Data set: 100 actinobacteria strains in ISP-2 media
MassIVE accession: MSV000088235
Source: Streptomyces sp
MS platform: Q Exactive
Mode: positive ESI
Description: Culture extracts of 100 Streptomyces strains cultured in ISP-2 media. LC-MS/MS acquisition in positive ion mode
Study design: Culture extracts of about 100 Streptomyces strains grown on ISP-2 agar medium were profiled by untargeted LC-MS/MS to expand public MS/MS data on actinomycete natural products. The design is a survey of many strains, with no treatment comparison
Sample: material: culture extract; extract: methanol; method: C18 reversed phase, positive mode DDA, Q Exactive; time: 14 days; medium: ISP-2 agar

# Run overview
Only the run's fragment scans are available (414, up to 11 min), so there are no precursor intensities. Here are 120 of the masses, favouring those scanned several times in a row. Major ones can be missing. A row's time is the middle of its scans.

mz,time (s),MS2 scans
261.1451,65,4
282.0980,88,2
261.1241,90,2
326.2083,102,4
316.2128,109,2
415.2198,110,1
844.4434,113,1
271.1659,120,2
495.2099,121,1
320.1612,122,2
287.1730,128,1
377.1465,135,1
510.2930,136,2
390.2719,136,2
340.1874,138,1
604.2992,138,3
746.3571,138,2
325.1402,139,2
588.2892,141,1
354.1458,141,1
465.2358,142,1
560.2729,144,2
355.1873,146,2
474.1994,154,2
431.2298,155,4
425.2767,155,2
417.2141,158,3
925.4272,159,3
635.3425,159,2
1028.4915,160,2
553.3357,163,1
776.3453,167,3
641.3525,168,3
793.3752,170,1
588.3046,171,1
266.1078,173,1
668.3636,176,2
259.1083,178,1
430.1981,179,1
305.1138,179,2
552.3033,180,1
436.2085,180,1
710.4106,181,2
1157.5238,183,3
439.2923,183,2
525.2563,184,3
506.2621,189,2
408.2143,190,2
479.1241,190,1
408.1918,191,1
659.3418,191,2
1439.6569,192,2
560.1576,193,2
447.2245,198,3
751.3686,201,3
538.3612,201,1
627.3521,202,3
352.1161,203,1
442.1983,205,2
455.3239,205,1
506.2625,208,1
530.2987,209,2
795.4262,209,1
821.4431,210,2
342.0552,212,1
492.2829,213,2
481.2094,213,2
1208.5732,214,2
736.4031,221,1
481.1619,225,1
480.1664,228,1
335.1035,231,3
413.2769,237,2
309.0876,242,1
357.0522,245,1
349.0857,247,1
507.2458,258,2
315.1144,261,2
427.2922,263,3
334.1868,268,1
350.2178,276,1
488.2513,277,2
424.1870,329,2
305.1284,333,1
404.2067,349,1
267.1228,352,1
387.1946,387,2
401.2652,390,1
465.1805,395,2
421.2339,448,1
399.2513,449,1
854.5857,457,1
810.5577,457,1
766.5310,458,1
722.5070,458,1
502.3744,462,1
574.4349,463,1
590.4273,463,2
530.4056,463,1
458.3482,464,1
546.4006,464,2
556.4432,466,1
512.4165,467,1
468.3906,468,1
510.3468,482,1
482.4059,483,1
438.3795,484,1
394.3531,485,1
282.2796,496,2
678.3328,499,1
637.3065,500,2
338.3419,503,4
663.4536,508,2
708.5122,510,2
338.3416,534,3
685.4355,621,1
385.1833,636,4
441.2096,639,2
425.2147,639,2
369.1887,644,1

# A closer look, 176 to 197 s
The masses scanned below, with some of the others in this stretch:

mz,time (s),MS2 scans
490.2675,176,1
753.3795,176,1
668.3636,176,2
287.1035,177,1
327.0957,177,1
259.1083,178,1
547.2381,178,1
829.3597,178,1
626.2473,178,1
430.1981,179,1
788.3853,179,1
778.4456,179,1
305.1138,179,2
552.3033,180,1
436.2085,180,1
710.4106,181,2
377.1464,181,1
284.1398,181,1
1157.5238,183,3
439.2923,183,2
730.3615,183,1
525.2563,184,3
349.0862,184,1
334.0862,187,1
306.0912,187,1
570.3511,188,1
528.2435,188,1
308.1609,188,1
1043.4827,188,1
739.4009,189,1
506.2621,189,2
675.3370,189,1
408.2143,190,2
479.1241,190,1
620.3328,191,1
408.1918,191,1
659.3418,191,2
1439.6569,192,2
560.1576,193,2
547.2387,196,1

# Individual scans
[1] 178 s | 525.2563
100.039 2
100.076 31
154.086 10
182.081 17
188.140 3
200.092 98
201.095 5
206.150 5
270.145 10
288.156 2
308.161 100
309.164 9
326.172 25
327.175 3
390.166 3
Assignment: By mass alone: 154.086 C8H12NO2+, 100.076 C5H10NO+. Tentative formulas, best first: C24H37N4O9+ 0.09.

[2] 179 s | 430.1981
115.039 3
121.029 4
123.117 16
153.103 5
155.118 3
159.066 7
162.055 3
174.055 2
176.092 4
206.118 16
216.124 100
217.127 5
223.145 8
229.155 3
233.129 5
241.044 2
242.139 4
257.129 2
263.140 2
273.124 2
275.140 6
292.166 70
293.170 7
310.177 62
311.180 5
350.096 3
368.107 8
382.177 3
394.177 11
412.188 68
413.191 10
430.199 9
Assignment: Mass differences fit H2O to 412.188, 2 H2O to 394.177. Tentative formulas, best first: C22H28N3O6+ 0.65. The first would be C22H27N3O6 as [M+H]+. If C22H28N3O6+: peaks explained: 412.188 C22H26N3O5+, 394.177 C22H24N3O4+, 310.177 C15H24N3O4+, 292.166 C15H22N3O3+, 275.140 C15H19N2O3+, 233.129 C13H17N2O2+, 223.145 C12H19N2O2+, 216.124 C10H18NO4+, 206.118 C12H16NO2+, 176.092 C7H14NO4+, 159.066 C7H11O4+, 153.103 C8H13N2O+, 123.117 C9H15+.

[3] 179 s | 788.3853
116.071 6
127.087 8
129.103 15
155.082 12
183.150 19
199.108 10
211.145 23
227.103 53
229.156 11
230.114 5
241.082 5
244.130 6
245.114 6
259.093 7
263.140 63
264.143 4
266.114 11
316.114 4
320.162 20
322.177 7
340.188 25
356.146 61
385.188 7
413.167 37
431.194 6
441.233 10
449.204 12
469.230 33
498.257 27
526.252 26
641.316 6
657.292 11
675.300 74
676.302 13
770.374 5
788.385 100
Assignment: Likely formula C37H53N7O12 ([M+H]+, ion C37H54N7O12+).
Structure candidates for C37H53N7O12 [M+H]+, most likely first: CCC(C)C(N)C(=O)N1CCCC1C(=O)NC(CCC(=O)O)C(=O)NC(CCC(=O)O)C(=O)NCC(=O)N1CCCC1C(=O)NC(Cc1ccccc1)C(=O)O (in silico) (13%); other (87%)
Fragment ions: 116.071: C5H10NO2+; 127.087: C6H11N2O+; 129.103: C6H13N2O+; 155.082: C7H11N2O2+; 183.150: C10H19N2O+; 199.108: C9H15N2O3+; 211.145: C11H19N2O2+; 229.156: C11H21N2O3+; 263.140: C14H19N2O3+; 770.374: C37H52N7O11+ (H2O lost); 788.385: C37H54N7O12+ precursor

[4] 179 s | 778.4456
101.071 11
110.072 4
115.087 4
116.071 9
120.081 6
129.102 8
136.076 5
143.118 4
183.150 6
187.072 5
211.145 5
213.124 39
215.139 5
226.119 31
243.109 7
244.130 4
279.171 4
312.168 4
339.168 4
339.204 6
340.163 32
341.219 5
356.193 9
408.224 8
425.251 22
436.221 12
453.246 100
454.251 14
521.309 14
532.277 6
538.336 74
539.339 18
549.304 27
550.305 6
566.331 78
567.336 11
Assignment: [M+H]+ of C36H59N9O10; a weak lead is CCC(C)C(NC(=O)C(CC(N)=O)NC(=O)C(CCC(N)=O)NC(=O)C1CCCN1C(=O)C(N)CC(C)C)C(=O)N1CCCC1C(=O)N1CCCC1C(=O)O or something close to it. Likely class: Polypeptides.
Structure candidates for C36H59N9O10 [M+H]+, most likely first: CCC(C)C(NC(=O)C(CC(N)=O)NC(=O)C(CCC(N)=O)NC(=O)C1CCCN1C(=O)C(N)CC(C)C)C(=O)N1CCCC1C(=O)N1CCCC1C(=O)O (24%); other (76%)
Fragment ions: 101.071: C4H9N2O+; 110.072: C5H8N3+; 115.087: C5H11N2O+; 116.071: C5H10NO2+; 120.081: C8H10N+; 129.102: C6H13N2O+; 136.076: C8H10NO+; 143.118: C7H15N2O+; 183.150: C10H19N2O+; 187.072: C7H11N2O4+; 211.145: C11H19N2O2+; 213.124: C10H17N2O3+; 215.139: C10H19N2O3+; 226.119: C10H16N3O3+; 279.171: C15H23N2O3+; 532.277: C26H38N5O7+

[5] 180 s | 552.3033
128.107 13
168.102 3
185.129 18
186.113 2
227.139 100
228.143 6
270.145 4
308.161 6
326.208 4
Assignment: By mass alone: 128.107 C7H14NO+.

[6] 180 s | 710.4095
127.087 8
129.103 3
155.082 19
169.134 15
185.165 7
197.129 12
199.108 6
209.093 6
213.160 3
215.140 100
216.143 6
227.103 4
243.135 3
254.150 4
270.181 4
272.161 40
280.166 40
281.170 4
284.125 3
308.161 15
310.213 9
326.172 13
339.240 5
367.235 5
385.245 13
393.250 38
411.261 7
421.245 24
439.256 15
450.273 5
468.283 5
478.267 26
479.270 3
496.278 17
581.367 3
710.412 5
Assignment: [M+H]+ of C33H55N7O10; a weak lead is CC(C)CC(NC(=O)C(NC(=O)C1CCCN1C(=O)C(N)CCC(=O)O)C(C)C)C(=O)NCC(=O)N1CCCC1C(=O)NC(C(=O)O)C(C)C or something close to it. Likely class: Polypeptides.
Fragment ions: 127.087: C6H11N2O+; 155.082: C7H11N2O2+; 169.134: C9H17N2O+; 185.165: C10H21N2O+; 197.129: C10H17N2O2+; 199.108: C9H15N2O3+; 209.093: C10H13N2O3+; 215.140: C10H19N2O3+; 270.181: C13H24N3O3+; 280.166: C14H22N3O3+; 310.213: C16H28N3O3+; 339.240: C17H31N4O3+; 496.278: C23H38N5O7+; 710.412: C33H56N7O10+ precursor

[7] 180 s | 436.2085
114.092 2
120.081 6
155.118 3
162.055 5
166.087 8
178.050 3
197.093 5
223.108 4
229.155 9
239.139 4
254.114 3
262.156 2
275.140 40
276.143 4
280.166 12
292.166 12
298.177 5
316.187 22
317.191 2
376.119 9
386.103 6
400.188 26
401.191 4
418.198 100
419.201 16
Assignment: Likely formula C21H29N3O7 ([M+H]+, ion C21H30N3O7+).
Fragment ions: 120.081: C8H10N+; 162.055: C9H8NO2+; 166.087: C9H12NO2+; 197.093: C9H13N2O3+; 223.108: C11H15N2O3+; 229.155: C11H21N2O3+; 239.139: C12H19N2O3+ (C9H11NO4 lost); 275.140: C15H19N2O3+ (C6H11NO4 lost); 280.166: C14H22N3O3+ (C7H8O4 lost); 292.166: C15H22N3O3+ (C6H8O4 lost); 298.177: C14H24N3O4+ (C7H6O3 lost); 316.187: C14H26N3O5+ (C7H4O2 lost); 400.188: C21H26N3O5+ (2 H2O lost); 418.198: C21H28N3O6+ (H2O lost)

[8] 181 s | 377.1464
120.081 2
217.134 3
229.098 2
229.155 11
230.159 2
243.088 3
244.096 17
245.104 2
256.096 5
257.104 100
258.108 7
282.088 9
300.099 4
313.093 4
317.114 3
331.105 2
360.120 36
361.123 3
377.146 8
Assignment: [M+H]+ of C17H20N4O6, probably Riboflavin, Cc1cc2nc3c(=O)[nH]c(=O)nc-3n(CC(O)C(O)C(O)CO)c2cc1C. Likely class: Pteridines and derivatives.
Structure candidates for C17H20N4O6 [M+H]+, most likely first: Riboflavin, Cc1cc2nc3c(=O)[nH]c(=O)nc-3n(CC(O)C(O)C(O)CO)c2cc1C (79%); other (21%)
Fragment ions: 244.096: C14H14NO3+ (C3H7N3O3 lost); 256.096: C15H14NO3+ (C2H7N3O3 lost); 257.104: C13H13N4O2+ from *Cn1c2nc(=O)[nH]c(=O)c-2nc2cc(C)c(C)cc21; 282.088: C15H12N3O3+; 313.093: C15H13N4O4+; 360.120: C17H18N3O6+ (NH3 lost); 377.146: C17H21N4O6+ precursor

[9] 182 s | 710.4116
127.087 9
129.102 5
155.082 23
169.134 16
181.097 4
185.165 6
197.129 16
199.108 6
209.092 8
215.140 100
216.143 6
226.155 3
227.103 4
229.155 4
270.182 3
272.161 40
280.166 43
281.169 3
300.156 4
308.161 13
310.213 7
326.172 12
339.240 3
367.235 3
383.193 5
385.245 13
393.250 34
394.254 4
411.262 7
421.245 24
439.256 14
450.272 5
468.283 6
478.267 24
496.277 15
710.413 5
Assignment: [M+H]+ of C33H55N7O10; a weak lead is CC(C)CC(NC(=O)C(NC(=O)C1CCCN1C(=O)C(N)CCC(=O)O)C(C)C)C(=O)NCC(=O)N1CCCC1C(=O)NC(C(=O)O)C(C)C or something close to it. Likely class: Polypeptides.
Fragment ions: 127.087: C6H11N2O+; 129.102: C6H13N2O+; 155.082: C7H11N2O2+; 169.134: C9H17N2O+; 185.165: C10H21N2O+; 197.129: C10H17N2O2+; 199.108: C9H15N2O3+; 209.092: C10H13N2O3+; 215.140: C10H19N2O3+; 280.166: C14H22N3O3+; 310.213: C16H28N3O3+; 385.245: C18H33N4O5+; 496.277: C23H38N5O7+; 710.413: C33H56N7O10+ precursor

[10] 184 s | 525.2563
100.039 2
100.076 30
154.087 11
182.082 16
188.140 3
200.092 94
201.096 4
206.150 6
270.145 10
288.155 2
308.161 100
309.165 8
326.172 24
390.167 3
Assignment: By mass alone: 154.087 C8H12NO2+, 100.076 C5H10NO+. Tentative formulas, best first: C24H37N4O9+ 0.08.

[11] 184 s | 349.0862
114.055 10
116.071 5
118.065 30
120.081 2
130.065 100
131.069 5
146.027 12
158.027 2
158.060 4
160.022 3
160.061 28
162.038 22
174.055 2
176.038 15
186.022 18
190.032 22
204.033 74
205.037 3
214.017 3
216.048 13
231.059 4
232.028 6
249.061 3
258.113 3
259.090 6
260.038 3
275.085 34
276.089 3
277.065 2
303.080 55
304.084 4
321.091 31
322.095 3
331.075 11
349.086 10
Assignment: Likely formula C16H16N2O5S ([M+H]+, ion C16H17N2O5S+). Likely class: Carboxylic acids and derivatives.
Fragment ions: 114.055: C5H8NO2+; 116.071: C5H10NO2+; 118.065: C8H8N+; 130.065: C9H8N+; 146.027: C5H8NO2S+; 160.061: C6H10NO4+ (C10H7NOS lost); 162.038: C9H8NS+ (C7H9NO5 lost); 176.038: C6H10NO3S+ (C10H7NO2 lost); 186.022: C7H8NO3S+ (C9H9NO2 lost); 190.032: C10H8NOS+ (C6H9NO4 lost); 204.033: C7H10NO4S+ (C9H7NO lost); 216.048: C12H10NOS+ (C4H7NO4 lost); 232.028: C8H10NO5S+ (C8H7N lost); 259.090: C14H15N2OS+ (C2H2O4 lost); 275.085: C14H15N2O2S+ (C2H2O3 lost); 303.080: C15H15N2O3S+ (CH2O2 lost); 321.091: C15H17N2O4S+ (CO lost); 331.075: C16H15N2O4S+ (H2O lost); 349.086: C16H17N2O5S+ precursor

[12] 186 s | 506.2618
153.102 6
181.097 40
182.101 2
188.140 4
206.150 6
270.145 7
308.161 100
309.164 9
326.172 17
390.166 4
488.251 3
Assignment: By mass alone: 153.102 C8H13N2O+. Tentative formulas, best first: C24H36N5O7+ 0.14.

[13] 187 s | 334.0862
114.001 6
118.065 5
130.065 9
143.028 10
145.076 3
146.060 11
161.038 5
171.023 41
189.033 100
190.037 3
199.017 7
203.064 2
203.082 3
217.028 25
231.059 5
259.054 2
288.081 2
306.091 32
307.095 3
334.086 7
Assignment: Likely formula C15H15N3O4S ([M+H]+, ion C15H16N3O4S+). Likely class: Carboxylic acids and derivatives.
Structure candidates for C15H15N3O4S [M+H]+, most likely first: O=C(O)CNC(=O)C1CSC(c2c[nH]c3ccccc23)C(=O)N1 (in silico) (15%); O=CN1C(C(=O)NCC(=O)O)CSC1c1c[nH]c2ccccc12 (in silico) (3%); other (82%)
Fragment ions: 114.001: C4H4NOS+; 118.065: C8H8N+; 130.065: C9H8N+; 143.028: C5H7N2OS+ (C10H9NO3 lost); 146.060: C9H8NO+ (C6H8N2O3S lost); 199.017: C7H7N2O3S+ (C8H9NO lost); 217.028: C7H9N2O4S+ (C8H7N lost); 231.059: C12H11N2OS+ (C3H5NO3 lost); 306.091: C14H16N3O3S+ (CO lost); 334.086: C15H16N3O4S+ precursor

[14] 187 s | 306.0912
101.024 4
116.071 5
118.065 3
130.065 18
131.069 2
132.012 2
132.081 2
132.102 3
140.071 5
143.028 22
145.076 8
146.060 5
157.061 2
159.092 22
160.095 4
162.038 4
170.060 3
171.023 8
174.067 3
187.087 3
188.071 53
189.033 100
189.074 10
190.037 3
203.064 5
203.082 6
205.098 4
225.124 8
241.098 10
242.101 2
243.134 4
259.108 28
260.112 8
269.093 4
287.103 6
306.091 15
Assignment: Tentative formulas, best first: C14H16N3O3S+ 0.51. The first would be C14H15N3O3S as [M+H]+. If C14H16N3O3S+: fragments: 259.108 C14H15N2O3+, 241.098 C14H13N2O2+, 205.098 C11H13N2O2+, 203.082 C11H11N2O2+, 203.064 C11H11N2S+, 189.033 C6H9N2O3S+, 188.071 C11H10NO2+, 171.023 C6H7N2O2S+, 159.092 C10H11N2+, 146.060 C9H8NO+, 145.076 C9H9N2+, 143.028 C5H7N2OS+, 140.071 C7H10NO2+, 130.065 C9H8N+, 116.071 C5H10NO2+, 101.024 C4H5O3+.

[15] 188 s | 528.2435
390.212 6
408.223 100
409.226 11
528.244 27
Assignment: Ion formula probably C27H35FN5O3S+.

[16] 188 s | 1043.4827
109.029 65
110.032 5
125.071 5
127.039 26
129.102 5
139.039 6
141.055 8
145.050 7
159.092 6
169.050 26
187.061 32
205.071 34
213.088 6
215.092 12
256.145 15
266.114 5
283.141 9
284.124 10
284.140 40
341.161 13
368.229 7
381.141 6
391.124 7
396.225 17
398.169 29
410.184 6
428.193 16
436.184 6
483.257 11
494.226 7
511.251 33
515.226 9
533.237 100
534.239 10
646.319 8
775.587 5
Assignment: By mass alone: 159.092 C10H11N2+, 141.055 C7H9O3+, 139.039 C7H7O3+, 127.039 C6H7O3+, 109.029 C6H5O2+.

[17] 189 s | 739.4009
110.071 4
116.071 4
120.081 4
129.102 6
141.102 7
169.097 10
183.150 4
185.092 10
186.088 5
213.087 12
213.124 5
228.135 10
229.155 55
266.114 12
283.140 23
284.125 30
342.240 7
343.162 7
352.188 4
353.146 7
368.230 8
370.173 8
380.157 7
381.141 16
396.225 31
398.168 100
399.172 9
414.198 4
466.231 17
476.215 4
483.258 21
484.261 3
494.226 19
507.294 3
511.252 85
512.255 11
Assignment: By mass alone: 141.102 C7H13N2O+, 129.102 C6H13N2O+.

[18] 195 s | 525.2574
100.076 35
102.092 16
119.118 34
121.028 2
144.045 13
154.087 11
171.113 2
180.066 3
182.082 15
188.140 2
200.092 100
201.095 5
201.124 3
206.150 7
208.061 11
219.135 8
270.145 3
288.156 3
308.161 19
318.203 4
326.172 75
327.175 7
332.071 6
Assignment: By mass alone: 154.087 C8H12NO2+, 119.118 C5H15N2O+, 102.092 C5H12NO+, 100.076 C5H10NO+. Tentative formulas, best first: C27H38N2NaO7+ 0.10.

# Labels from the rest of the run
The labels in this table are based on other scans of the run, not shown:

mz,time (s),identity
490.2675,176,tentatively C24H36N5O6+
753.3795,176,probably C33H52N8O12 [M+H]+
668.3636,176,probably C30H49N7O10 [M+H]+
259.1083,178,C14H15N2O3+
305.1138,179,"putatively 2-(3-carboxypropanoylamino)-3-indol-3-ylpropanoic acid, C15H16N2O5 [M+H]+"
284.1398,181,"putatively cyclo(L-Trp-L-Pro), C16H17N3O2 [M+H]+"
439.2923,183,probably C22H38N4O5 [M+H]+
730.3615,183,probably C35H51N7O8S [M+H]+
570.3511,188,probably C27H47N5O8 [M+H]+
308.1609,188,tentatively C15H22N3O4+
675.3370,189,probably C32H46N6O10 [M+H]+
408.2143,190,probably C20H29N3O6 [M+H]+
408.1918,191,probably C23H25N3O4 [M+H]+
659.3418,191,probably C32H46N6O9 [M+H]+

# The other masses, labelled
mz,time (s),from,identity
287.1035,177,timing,probably [M+H-H2O]+ of the molecule that gives 305.1138 (C15H16N2O5)
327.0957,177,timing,probably [M+Na]+ of the molecule that gives 305.1138 (C15H16N2O5)
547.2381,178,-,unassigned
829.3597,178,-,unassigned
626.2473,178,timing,probably [2M+NH4]+ of the molecule that gives 305.1138 (C15H16N2O5)
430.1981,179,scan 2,unassigned
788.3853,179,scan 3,probably C37H53N7O12 [M+H]+
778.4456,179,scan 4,"tentatively CCC(C)C(NC(=O)C(CC(N)=O)NC(=O)C(CCC(N)=O)NC(=O)C1CCCN1C(=O)C(N)CC(C)C)C(=O)N1CCCC1C(=O)N1CCCC1C(=O)O or an isomer, C36H59N9O10 [M+H]+"
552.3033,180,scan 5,unassigned
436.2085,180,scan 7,probably C21H29N3O7 [M+H]+
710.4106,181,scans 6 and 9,"tentatively CC(C)CC(NC(=O)C(NC(=O)C1CCCN1C(=O)C(N)CCC(=O)O)C(C)C)C(=O)NCC(=O)N1CCCC1C(=O)NC(C(=O)O)C(C)C or an isomer, C33H55N7O10 [M+H]+"
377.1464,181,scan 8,"likely Riboflavin, C17H20N4O6 [M+H]+"
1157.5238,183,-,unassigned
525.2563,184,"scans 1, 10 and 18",unassigned
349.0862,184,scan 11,probably C16H16N2O5S [M+H]+
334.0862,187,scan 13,probably C15H15N3O4S [M+H]+
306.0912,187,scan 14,unassigned
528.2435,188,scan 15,tentatively C27H35FN5O3S+
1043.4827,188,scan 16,unassigned
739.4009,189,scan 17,unassigned
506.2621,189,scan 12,unassigned
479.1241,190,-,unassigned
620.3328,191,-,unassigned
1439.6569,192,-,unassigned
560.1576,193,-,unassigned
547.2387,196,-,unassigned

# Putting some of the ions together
- At 179 s, 4 masses probably come from one molecule, putatively 2-(3-carboxypropanoylamino)-3-indol-3-ylpropanoic acid (C15H16N2O5): 305.1138 [M+H]+, 327.0957 [M+Na]+, 287.1035 [M+H-H2O]+ and 626.2473 [2M+NH4]+.